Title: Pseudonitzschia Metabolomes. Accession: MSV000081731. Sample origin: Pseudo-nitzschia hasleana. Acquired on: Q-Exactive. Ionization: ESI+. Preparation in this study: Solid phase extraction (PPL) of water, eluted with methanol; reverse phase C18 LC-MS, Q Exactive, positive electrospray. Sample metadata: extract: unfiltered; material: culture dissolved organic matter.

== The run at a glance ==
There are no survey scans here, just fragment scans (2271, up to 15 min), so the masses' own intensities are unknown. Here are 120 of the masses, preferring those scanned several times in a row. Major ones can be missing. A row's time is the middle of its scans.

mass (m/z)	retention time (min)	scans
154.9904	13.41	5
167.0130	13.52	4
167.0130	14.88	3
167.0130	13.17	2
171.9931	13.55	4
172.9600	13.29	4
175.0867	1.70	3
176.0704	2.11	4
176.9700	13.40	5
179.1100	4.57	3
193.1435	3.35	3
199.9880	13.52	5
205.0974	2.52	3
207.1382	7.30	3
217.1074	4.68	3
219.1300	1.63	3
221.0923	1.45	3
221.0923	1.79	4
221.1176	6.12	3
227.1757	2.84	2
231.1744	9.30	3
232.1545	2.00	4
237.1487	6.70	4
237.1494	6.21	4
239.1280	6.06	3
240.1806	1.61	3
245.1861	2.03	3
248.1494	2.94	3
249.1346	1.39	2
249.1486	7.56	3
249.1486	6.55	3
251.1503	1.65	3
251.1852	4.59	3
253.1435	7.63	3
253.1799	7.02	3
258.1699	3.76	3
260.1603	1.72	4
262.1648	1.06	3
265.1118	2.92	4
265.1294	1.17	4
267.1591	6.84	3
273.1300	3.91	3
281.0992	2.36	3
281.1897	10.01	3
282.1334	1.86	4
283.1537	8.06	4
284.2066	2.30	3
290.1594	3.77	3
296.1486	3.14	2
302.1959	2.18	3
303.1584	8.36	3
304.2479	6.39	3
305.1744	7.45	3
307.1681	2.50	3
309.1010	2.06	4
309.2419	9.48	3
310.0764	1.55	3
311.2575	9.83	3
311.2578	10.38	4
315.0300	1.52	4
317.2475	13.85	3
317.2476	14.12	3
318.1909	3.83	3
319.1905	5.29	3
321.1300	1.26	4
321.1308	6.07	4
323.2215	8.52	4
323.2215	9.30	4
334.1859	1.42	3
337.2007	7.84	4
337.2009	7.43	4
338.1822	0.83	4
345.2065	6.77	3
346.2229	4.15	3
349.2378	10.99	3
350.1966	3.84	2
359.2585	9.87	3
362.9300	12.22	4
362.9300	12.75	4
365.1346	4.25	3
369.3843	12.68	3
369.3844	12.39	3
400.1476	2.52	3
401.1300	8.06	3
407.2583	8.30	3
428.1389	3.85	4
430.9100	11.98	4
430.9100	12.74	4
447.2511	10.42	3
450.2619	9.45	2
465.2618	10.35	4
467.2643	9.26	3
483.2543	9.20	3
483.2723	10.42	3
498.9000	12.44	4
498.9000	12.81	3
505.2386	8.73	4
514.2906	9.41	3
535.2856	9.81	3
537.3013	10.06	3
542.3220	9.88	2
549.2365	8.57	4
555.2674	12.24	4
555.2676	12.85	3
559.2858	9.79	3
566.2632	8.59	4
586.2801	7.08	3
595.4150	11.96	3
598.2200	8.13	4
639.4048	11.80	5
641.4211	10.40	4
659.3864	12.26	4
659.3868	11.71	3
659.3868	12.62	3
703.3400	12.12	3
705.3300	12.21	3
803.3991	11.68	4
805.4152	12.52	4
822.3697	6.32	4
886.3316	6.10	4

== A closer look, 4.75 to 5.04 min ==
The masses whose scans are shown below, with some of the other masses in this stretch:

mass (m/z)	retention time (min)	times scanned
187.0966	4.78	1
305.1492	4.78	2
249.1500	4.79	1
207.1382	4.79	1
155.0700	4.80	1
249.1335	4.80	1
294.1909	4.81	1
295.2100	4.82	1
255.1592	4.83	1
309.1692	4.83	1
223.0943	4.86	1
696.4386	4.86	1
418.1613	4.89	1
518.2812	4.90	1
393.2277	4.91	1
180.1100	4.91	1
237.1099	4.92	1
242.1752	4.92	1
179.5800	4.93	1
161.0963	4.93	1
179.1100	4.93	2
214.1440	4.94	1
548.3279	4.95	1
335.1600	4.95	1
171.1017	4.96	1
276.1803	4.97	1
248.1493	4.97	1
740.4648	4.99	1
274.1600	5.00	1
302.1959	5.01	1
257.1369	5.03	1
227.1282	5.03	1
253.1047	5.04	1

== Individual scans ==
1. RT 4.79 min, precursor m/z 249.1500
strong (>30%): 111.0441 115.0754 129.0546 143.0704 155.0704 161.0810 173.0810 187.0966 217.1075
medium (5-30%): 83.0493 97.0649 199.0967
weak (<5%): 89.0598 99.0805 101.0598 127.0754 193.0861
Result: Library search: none. No formula scored well. By mass alone: 155.0704 C8H11O3+, 143.0704 C7H11O3+, 129.0546 C6H9O3+, 115.0754 C6H11O2+, 111.0441 C6H7O2+, 97.0649 C6H9O+, 83.0493 C5H7O+.

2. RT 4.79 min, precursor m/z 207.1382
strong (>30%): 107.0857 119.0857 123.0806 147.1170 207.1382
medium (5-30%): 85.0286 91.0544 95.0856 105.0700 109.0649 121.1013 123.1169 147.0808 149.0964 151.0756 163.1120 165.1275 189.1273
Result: Composition C13H19O2+; not identified further. (p = 1.00).
Peak assignments: 85.0286 = C4H5O2+ | 91.0544 = C7H7+ | 95.0856 = C7H11+ | 105.0700 = C8H9+ | 107.0857 = C8H11+ | 109.0649 = C7H9O+ loss of C6H10O | 119.0857 = C9H11+ loss of C4H8O2 | 121.1013 = C9H13+ loss of C4H6O2 | 123.0806 = C8H11O+ loss of C5H8O | 123.1169 = C9H15+ loss of C4H4O2 | 147.0808 = C10H11O+ loss of C3H8O | 147.1170 = C11H15+ loss of C2H4O2 | 149.0964 = C10H13O+ loss of C3H6O | 151.0756 = C9H11O2+ loss of C4H8 | 163.1120 = C11H15O+ loss of C2H4O | 165.1275 = C11H17O+ loss of C2H2O | 189.1273 = C13H17O+ loss of H2O | 207.1382 = C13H19O2+ precursor

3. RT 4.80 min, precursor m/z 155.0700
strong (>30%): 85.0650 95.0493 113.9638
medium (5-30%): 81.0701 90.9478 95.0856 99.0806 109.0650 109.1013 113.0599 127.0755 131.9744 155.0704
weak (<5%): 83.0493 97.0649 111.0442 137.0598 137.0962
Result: Composition C8H11O3+; not identified further. (p = 0.99).
Peak assignments: 81.0701 = C6H9+ loss of C2H2O3 | 85.0650 = C5H9O+ loss of C3H2O2 | 95.0493 = C6H7O+ loss of C2H4O2 | 97.0649 = C6H9O+ loss of C2H2O2 | 99.0806 = C6H11O+ loss of C2O2 | 109.0650 = C7H9O+ loss of CH2O2 | 111.0442 = C6H7O2+ loss of C2H4O | 113.0599 = C6H9O2+ loss of C2H2O | 127.0755 = C7H11O2+ loss of CO | 137.0598 = C8H9O2+ loss of H2O | 155.0704 = C8H11O3+ precursor

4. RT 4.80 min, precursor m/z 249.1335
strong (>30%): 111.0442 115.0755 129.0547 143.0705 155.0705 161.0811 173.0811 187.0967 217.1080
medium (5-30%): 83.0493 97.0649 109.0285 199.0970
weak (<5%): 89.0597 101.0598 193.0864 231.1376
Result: Likely formula C11H20O6 ([M+H]+, ion C11H21O6+). (p = 0.99).
Peak assignments: 83.0493 = C5H7O+ | 97.0649 = C6H9O+ | 101.0598 = C5H9O2+ | 109.0285 = C6H5O2+ | 111.0442 = C6H7O2+ | 115.0755 = C6H11O2+ | 129.0547 = C6H9O3+ | 143.0705 = C7H11O3+ | 155.0705 = C8H11O3+ | 161.0811 = C7H13O4+ loss of C4H8O2 | 173.0811 = C8H13O4+ loss of C3H8O2 | 187.0967 = C9H15O4+ loss of C2H6O2 | 199.0970 = C10H15O4+ | 217.1080 = C10H17O5+ loss of CH4O
Candidates for C11H20O6 [M+H]+, with the chance of each: 6-O-[2-(2-hydroxyethoxy)ethyl] 1-O-methyl hexanedioate, COC(=O)CCCCC(=O)OCCOCCO (in silico) 0.13 | O=C(O)CCCCCC(=O)OCCOCCO (in silico) 0.04 | other 0.83

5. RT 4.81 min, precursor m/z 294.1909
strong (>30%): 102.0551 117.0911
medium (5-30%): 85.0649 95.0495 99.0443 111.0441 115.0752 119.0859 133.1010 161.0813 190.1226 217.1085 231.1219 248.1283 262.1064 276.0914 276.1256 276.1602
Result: Tentative composition C13H28NO6+. A better scan would help confirm this. (p = 0.79).
Peak assignments: 85.0649 = C5H9O+ | 95.0495 = C6H7O+ | 99.0443 = C5H7O2+ | 111.0441 = C6H7O2+ | 115.0752 = C6H11O2+ | 117.0911 = C6H13O2+ | 119.0859 = C9H11+ | 133.1010 = C10H13+ | 161.0813 = C7H13O4+ | 190.1226 = C12H16NO+

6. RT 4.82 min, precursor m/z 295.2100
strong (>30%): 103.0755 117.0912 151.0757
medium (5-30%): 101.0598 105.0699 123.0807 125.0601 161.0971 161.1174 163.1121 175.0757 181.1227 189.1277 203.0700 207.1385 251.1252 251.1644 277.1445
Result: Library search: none. No formula scored well. By mass alone: 163.1121 C11H15O+, 161.1174 C8H17O3+, 123.0807 C8H11O+, 117.0912 C6H13O2+, 105.0699 C8H9+, 103.0755 C5H11O2+.

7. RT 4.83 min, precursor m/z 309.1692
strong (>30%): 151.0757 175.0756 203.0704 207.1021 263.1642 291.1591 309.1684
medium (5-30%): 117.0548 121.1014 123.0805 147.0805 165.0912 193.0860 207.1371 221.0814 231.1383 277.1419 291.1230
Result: Tentative composition C17H25O5+. (p = 0.65).
Peak assignments: 117.0548 = C5H9O3+ | 121.1014 = C9H13+ | 123.0805 = C8H11O+ | 147.0805 = C10H11O+ | 151.0757 = C9H11O2+ | 165.0912 = C10H13O2+ | 175.0756 = C11H11O2+ | 193.0860 = C11H13O3+ | 207.1021 = C12H15O3+ | 221.0814 = C12H13O4+ loss of C5H12O | 231.1383 = C15H19O2+ loss of C2H6O3 | 263.1642 = C16H23O3+ loss of CH2O2 | 291.1591 = C17H23O4+ loss of H2O | 309.1684 = C17H25O5+ precursor

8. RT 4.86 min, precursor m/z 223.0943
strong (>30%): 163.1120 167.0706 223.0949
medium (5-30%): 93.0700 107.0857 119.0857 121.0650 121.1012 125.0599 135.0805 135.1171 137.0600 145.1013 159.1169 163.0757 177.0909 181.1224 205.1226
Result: Likely formula C10H16O4 ([M+Na]+, ion C10H16NaO4+). (p = 0.76).
Peak assignments: 93.0700 = C7H9+ | 107.0857 = C8H11+ | 119.0857 = C9H11+ | 121.0650 = C8H9O+ | 121.1012 = C9H13+ | 125.0599 = C7H9O2+ loss of C3H7NaO2 | 135.0805 = C9H11O+ | 137.0600 = C8H9O2+ | 163.0757 = C10H11O2+ | 167.0706 = C9H11O3+ | 223.0949 = C10H16NaO4+ precursor

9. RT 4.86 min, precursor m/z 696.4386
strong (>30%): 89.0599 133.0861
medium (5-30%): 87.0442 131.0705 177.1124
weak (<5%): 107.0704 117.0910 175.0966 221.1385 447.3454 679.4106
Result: [M+NH4]+ of C30H62O16, probably HO-PEG15-OH, OCCOCCOCCOCCOCCOCCOCCOCCOCCOCCOCCOCCOCCOCCOCCO. (p = 0.89). Likely class: Organooxygen compounds.
Peak assignments: 87.0442 = C4H7O2+ | 89.0599 = C4H9O2+ from *CCOCCO | 131.0705 = C6H11O3+ | 133.0861 = C6H13O3+ from *CCOCCOCCO | 177.1124 = C8H17O4+ from *CCOCCOCCOCCO
Candidates for C30H62O16 [M+NH4]+, with the chance of each: HO-PEG15-OH, OCCOCCOCCOCCOCCOCCOCCOCCOCCOCCOCCOCCOCCOCCOCCO 0.89 | other 0.11

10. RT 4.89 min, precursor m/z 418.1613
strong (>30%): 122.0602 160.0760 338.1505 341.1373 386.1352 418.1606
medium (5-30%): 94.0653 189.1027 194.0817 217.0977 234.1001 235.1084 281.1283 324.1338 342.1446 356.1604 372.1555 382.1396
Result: Likely formula C20H23N3O7 ([M+H]+, ion C20H24N3O7+). (p = 0.83).
Peak assignments: 94.0653 = C6H8N+ | 122.0602 = C7H8NO+ | 160.0760 = C10H10NO+ | 189.1027 = C11H13N2O+ | 194.0817 = C10H12NO3+ | 217.0977 = C12H13N2O2+ | 234.1001 = C12H14N2O3+• | 235.1084 = C12H15N2O3+ | 281.1283 = C17H17N2O2+ | 324.1338 = C18H18N3O3+ loss of C2H6O4 | 338.1505 = C19H20N3O3+ loss of CH4O4 | 341.1373 = C18H19N3O4+• | 342.1446 = C18H20N3O4+ loss of C2H4O3 | 356.1604 = C19H22N3O4+ loss of CH2O3 | 372.1555 = C19H22N3O5+ loss of CH2O2 | 382.1396 = C20H20N3O5+ loss of 2 H2O | 386.1352 = C19H20N3O6+ loss of CH4O | 418.1606 = C20H24N3O7+ precursor

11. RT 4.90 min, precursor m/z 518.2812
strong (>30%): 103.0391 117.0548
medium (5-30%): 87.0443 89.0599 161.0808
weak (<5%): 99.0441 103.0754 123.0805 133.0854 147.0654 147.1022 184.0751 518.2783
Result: [M+NH4]+ of C21H40O13; best candidate, uncertain: COC(=O)COCCOCCOCCOCCOCCOCCOCCOCCOCC(=O)O. (p = 0.66). Likely class: Carboxylic acids and derivatives.
Peak assignments: 87.0443 = C4H7O2+ | 89.0599 = C4H9O2+ | 103.0391 = C4H7O3+ | 103.0754 = C5H11O2+ | 117.0548 = C5H9O3+ | 161.0808 = C7H13O4+ | 518.2783 = C21H44NO13+ precursor
Candidates for C21H40O13 [M+NH4]+, with the chance of each: COC(=O)COCCOCCOCCOCCOCCOCCOCCOCCOCC(=O)O 0.66 | other 0.34

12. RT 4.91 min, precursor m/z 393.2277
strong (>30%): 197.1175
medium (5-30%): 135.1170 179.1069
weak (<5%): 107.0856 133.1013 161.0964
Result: Composition C22H33O6+; not identified further. (p = 1.00).
Peak assignments: 107.0856 = C8H11+ | 135.1170 = C10H15+ | 161.0964 = C11H13O+ | 179.1069 = C11H15O2+ | 197.1175 = C11H17O3+

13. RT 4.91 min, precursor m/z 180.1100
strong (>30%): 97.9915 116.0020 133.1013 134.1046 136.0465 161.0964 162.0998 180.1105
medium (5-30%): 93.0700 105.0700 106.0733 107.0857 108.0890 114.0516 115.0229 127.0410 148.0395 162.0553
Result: Composition C11H15O2+; not identified further. What was isolated is the M+1 isotope of that ion.

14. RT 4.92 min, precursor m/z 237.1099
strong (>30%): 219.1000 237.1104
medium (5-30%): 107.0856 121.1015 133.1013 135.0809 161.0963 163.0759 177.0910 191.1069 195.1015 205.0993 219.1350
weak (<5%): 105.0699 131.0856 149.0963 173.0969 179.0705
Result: Tentative composition C11H18NaO4+. This ion alone may not settle the call. (p = 0.86).
Peak assignments: 105.0699 = C8H9+ | 107.0856 = C8H11+ | 121.1015 = C9H13+ | 131.0856 = C10H11+ | 133.1013 = C10H13+ | 135.0809 = C9H11O+ | 149.0963 = C10H13O+ | 161.0963 = C11H13O+ | 163.0759 = C10H11O2+ | 177.0910 = C11H13O2+ | 195.1015 = C11H15O3+ | 219.1000 = C11H16NaO3+ loss of H2O | 237.1104 = C11H18NaO4+ precursor

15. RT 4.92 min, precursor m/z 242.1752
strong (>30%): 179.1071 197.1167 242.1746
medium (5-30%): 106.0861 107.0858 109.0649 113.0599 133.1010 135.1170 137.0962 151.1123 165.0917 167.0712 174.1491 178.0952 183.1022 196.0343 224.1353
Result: Tentative composition C13H24NO3+. The call may need more than this one scan. (p = 0.68).
Peak assignments: 107.0858 = C8H11+ | 109.0649 = C7H9O+ | 113.0599 = C6H9O2+ | 133.1010 = C10H13+ | 135.1170 = C10H15+ | 137.0962 = C9H13O+ | 151.1123 = C10H15O+ loss of C3H9NO2 | 165.0917 = C10H13O2+ | 174.1491 = C9H20NO2+ loss of C4H4O | 179.1071 = C11H15O2+ | 183.1022 = C10H15O3+ loss of C3H9N | 197.1167 = C11H17O3+ loss of C2H7N | 242.1746 = C13H24NO3+ precursor

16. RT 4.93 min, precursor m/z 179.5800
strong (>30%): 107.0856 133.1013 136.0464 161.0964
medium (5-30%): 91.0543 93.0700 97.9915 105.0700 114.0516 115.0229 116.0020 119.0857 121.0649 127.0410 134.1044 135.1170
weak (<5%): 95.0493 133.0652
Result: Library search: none. No formula scored well.

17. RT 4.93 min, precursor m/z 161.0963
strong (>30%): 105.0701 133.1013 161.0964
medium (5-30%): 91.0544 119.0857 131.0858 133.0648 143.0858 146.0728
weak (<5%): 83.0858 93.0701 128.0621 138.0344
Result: Composition C11H13O+; not identified further. Possibly formed in the source. (p = 1.00).
Peak assignments: 91.0544 = C7H7+ loss of C4H6O | 105.0701 = C8H9+ loss of C3H4O | 119.0857 = C9H11+ loss of C2H2O | 131.0858 = C10H11+ loss of CH2O | 133.0648 = C9H9O+ loss of C2H4 | 133.1013 = C10H13+ loss of CO | 143.0858 = C11H11+ loss of H2O | 161.0964 = C11H13O+ precursor

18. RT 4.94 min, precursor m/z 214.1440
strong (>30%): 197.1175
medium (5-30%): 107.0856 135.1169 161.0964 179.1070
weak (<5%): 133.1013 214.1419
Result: [M+NH4]+ of C11H16O3, probably Loliolide, CC1(C)CC(O)CC2(C)OC(=O)C=C12. (p = 0.77).
Peak assignments: 107.0856 = C8H11+ | 133.1013 = C10H13+ | 135.1169 = C10H15+ loss of CH5NO3 | 161.0964 = C11H13O+ loss of 2 H2O + NH3 | 179.1070 = C11H15O2+ loss of H2O + NH3 | 197.1175 = C11H17O3+ loss of NH3 | 214.1419 = C11H20NO3+ precursor
Candidates for C11H16O3 [M+NH4]+, with the chance of each: Loliolide, CC1(C)CC(O)CC2(C)OC(=O)C=C12 0.77 | 8-hydroxy-5,5-dimethyl-4-oxatricyclo[5.2.1.02,6]decan-3-one, CC1(C)OC(=O)C2C3CC(O)C(C3)C21 0.07 | other 0.16

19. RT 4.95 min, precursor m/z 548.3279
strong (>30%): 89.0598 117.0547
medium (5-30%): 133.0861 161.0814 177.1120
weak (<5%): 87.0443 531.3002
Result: [M+NH4]+ of C23H46O13, probably COC(=O)COCCOCCOCCOCCOCCOCCOCCOCCOCCOCCO. (p = 0.73). Likely class: Carboxylic acids and derivatives.
Peak assignments: 87.0443 = C4H7O2+ | 89.0598 = C4H9O2+ from *CCOCCO | 117.0547 = C5H9O3+ | 133.0861 = C6H13O3+ from *CCOCCOCCO | 161.0814 = C7H13O4+ | 177.1120 = C8H17O4+ from *CCOCCOCCOCCO | 531.3002 = C23H47O13+ loss of NH3
Candidates for C23H46O13 [M+NH4]+, with the chance of each: COC(=O)COCCOCCOCCOCCOCCOCCOCCOCCOCCOCCO 0.73 | O=C(O)CCOCCOCCOCCOCCOCCOCCOCCOCCOCCOCCO 0.04 | other 0.23

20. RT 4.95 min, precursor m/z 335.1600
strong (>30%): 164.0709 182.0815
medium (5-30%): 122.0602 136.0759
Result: Composition C17H23N2O5+; not identified further. (p = 0.97).
Peak assignments: 122.0602 = C7H8NO+ | 136.0759 = C8H10NO+ | 164.0709 = C9H10NO2+ | 182.0815 = C9H12NO3+
Candidates for C17H22N2O5 [M+H]+, with the chance of each: CC(=O)c1c(C)[nH]c(C(=O)N2CC3COCCC3(C(=O)O)C2)c1C 0.34 | other 0.66

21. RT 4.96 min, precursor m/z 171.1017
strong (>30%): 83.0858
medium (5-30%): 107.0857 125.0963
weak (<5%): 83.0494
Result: Composition C9H15O3+; not identified further. (p = 1.00). Likely class: Lactones.
Peak assignments: 83.0858 = C6H11+ loss of C3H4O3 | 107.0857 = C8H11+ loss of CH2O2 + H2O | 125.0963 = C8H13O+ loss of CH2O2

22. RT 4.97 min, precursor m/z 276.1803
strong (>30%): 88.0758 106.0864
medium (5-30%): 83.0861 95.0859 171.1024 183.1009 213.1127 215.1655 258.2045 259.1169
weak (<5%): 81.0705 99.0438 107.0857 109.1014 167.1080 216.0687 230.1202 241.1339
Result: Likely formula C13H25NO5 ([M+H]+, ion C13H26NO5+). (p = 0.75).
Peak assignments: 81.0705 = C6H9+ | 83.0861 = C6H11+ | 88.0758 = C4H10NO+ | 95.0859 = C7H11+ | 99.0438 = C5H7O2+ | 106.0864 = C4H12NO2+ | 107.0857 = C8H11+ | 109.1014 = C8H13+ | 171.1024 = C9H15O3+ | 183.1009 = C10H15O3+ | 213.1127 = C11H17O4+
Candidates for C13H25NO5 [M+H]+, with the chance of each: O=C(O)CCCCCCCC(=O)N(CCO)CCO (in silico) 0.13 | other 0.87

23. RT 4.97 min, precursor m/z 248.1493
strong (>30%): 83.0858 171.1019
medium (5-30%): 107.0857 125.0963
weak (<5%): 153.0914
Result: Likely formula C11H18O5 ([M+NH4]+, ion C11H22NO5+). (p = 0.91).
Peak assignments: 83.0858 = C6H11+ | 107.0857 = C8H11+ | 125.0963 = C8H13O+ | 153.0914 = C9H13O2+ | 171.1019 = C9H15O3+ loss of C2H7NO2

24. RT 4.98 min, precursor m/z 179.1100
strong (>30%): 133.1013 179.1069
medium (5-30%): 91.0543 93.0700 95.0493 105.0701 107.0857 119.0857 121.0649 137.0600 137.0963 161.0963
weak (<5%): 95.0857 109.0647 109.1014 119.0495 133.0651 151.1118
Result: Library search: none. No formula scored well.

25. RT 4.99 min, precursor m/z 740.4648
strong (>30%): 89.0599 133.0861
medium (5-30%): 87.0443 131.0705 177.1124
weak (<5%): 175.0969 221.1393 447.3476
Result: [M+NH4]+ of C32H66O17, probably HO-PEG16-OH, OCCOCCOCCOCCOCCOCCOCCOCCOCCOCCOCCOCCOCCOCCOCCOCCO. (p = 0.84). Likely class: Organooxygen compounds.
Peak assignments: 87.0443 = C4H7O2+ | 89.0599 = C4H9O2+ from *CCOCCO | 131.0705 = C6H11O3+ | 133.0861 = C6H13O3+ from *CCOCCOCCO | 177.1124 = C8H17O4+ from *CCOCCOCCOCCO
Candidates for C32H66O17 [M+NH4]+, with the chance of each: HO-PEG16-OH, OCCOCCOCCOCCOCCOCCOCCOCCOCCOCCOCCOCCOCCOCCOCCOCCO 0.84 | other 0.16

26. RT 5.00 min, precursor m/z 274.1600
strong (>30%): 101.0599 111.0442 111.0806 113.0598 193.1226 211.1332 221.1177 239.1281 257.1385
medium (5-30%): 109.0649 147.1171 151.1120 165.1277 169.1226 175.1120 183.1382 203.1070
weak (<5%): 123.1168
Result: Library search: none. No formula scored well. By mass alone: 169.1226 C10H17O2+, 165.1277 C11H17O+, 151.1120 C10H15O+, 113.0598 C6H9O2+, 111.0806 C7H11O+, 111.0442 C6H7O2+, 109.0649 C7H9O+, 101.0599 C5H9O2+.

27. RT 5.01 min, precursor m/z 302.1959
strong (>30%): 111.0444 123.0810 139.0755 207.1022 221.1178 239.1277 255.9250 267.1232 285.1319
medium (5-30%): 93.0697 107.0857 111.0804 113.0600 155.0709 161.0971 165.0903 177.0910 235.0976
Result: Composition C15H28NO5+; not identified further. A better scan would help confirm this. (p = 0.92).
Peak assignments: 93.0697 = C7H9+ | 107.0857 = C8H11+ | 111.0444 = C6H7O2+ | 111.0804 = C7H11O+ | 113.0600 = C6H9O2+ | 123.0810 = C8H11O+ | 139.0755 = C8H11O2+ | 155.0709 = C8H11O3+ | 161.0971 = C11H13O+ | 165.0903 = C10H13O2+ | 207.1022 = C12H15O3+ | 221.1178 = C13H17O3+ | 239.1277 = C13H19O4+

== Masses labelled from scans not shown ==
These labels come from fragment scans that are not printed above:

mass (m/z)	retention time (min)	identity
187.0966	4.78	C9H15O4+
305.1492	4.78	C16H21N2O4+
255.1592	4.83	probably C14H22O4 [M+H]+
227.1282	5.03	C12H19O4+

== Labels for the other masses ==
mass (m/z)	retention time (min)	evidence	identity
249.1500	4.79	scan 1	unknown
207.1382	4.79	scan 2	C13H19O2+
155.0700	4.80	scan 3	C8H11O3+
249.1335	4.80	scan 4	probably C11H20O6 [M+H]+
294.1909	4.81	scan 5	tentatively C13H28NO6+
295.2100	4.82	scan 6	unknown
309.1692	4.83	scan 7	tentatively C17H25O5+
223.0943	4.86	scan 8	probably C10H16O4 [M+Na]+
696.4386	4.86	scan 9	likely HO-PEG15-OH, C30H62O16 [M+NH4]+, usually a lab contaminant
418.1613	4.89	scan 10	probably C20H23N3O7 [M+H]+
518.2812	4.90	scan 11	tentatively COC(=O)COCCOCCOCCOCCOCCOCCOCCOCCOCC(=O)O, C21H40O13 [M+NH4]+, usually a lab contaminant
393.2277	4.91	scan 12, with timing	probably [2M+H]+ of the molecule that gives 214.1440 (likely Loliolide)
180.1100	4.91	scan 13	perhaps an isotope peak of C11H15O2+
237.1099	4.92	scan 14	tentatively C11H18NaO4+
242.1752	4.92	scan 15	tentatively C13H24NO3+
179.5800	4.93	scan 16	unknown
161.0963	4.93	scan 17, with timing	probably [M+H-2H2O]+ of the molecule that gives 214.1440 (likely Loliolide)
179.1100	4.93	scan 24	unknown
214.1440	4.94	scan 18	likely Loliolide, C11H16O3 [M+NH4]+
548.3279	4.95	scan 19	likely COC(=O)COCCOCCOCCOCCOCCOCCOCCOCCOCCOCCO, C23H46O13 [M+NH4]+, usually a lab contaminant
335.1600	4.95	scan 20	C17H23N2O5+
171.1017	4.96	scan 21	C9H15O3+
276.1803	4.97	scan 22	probably C13H25NO5 [M+H]+
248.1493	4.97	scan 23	probably C11H18O5 [M+NH4]+
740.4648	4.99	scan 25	likely HO-PEG16-OH, C32H66O17 [M+NH4]+, usually a lab contaminant
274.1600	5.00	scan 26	unknown
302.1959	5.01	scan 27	probably C15H28NO5+
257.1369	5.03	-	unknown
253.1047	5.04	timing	probably [M+Na]+ of the molecule that gives 248.1493 (C11H18O5)

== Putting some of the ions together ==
- At 4.94 min, 3 masses probably come from one molecule, likely Loliolide (C11H16O3): 214.1440 [M+NH4]+, 161.0963 [M+H-2H2O]+ and 393.2277 [2M+H]+.
- At 4.97 min, 2 masses probably come from one molecule, C11H18O5: 248.1493 [M+NH4]+ and 253.1047 [M+Na]+.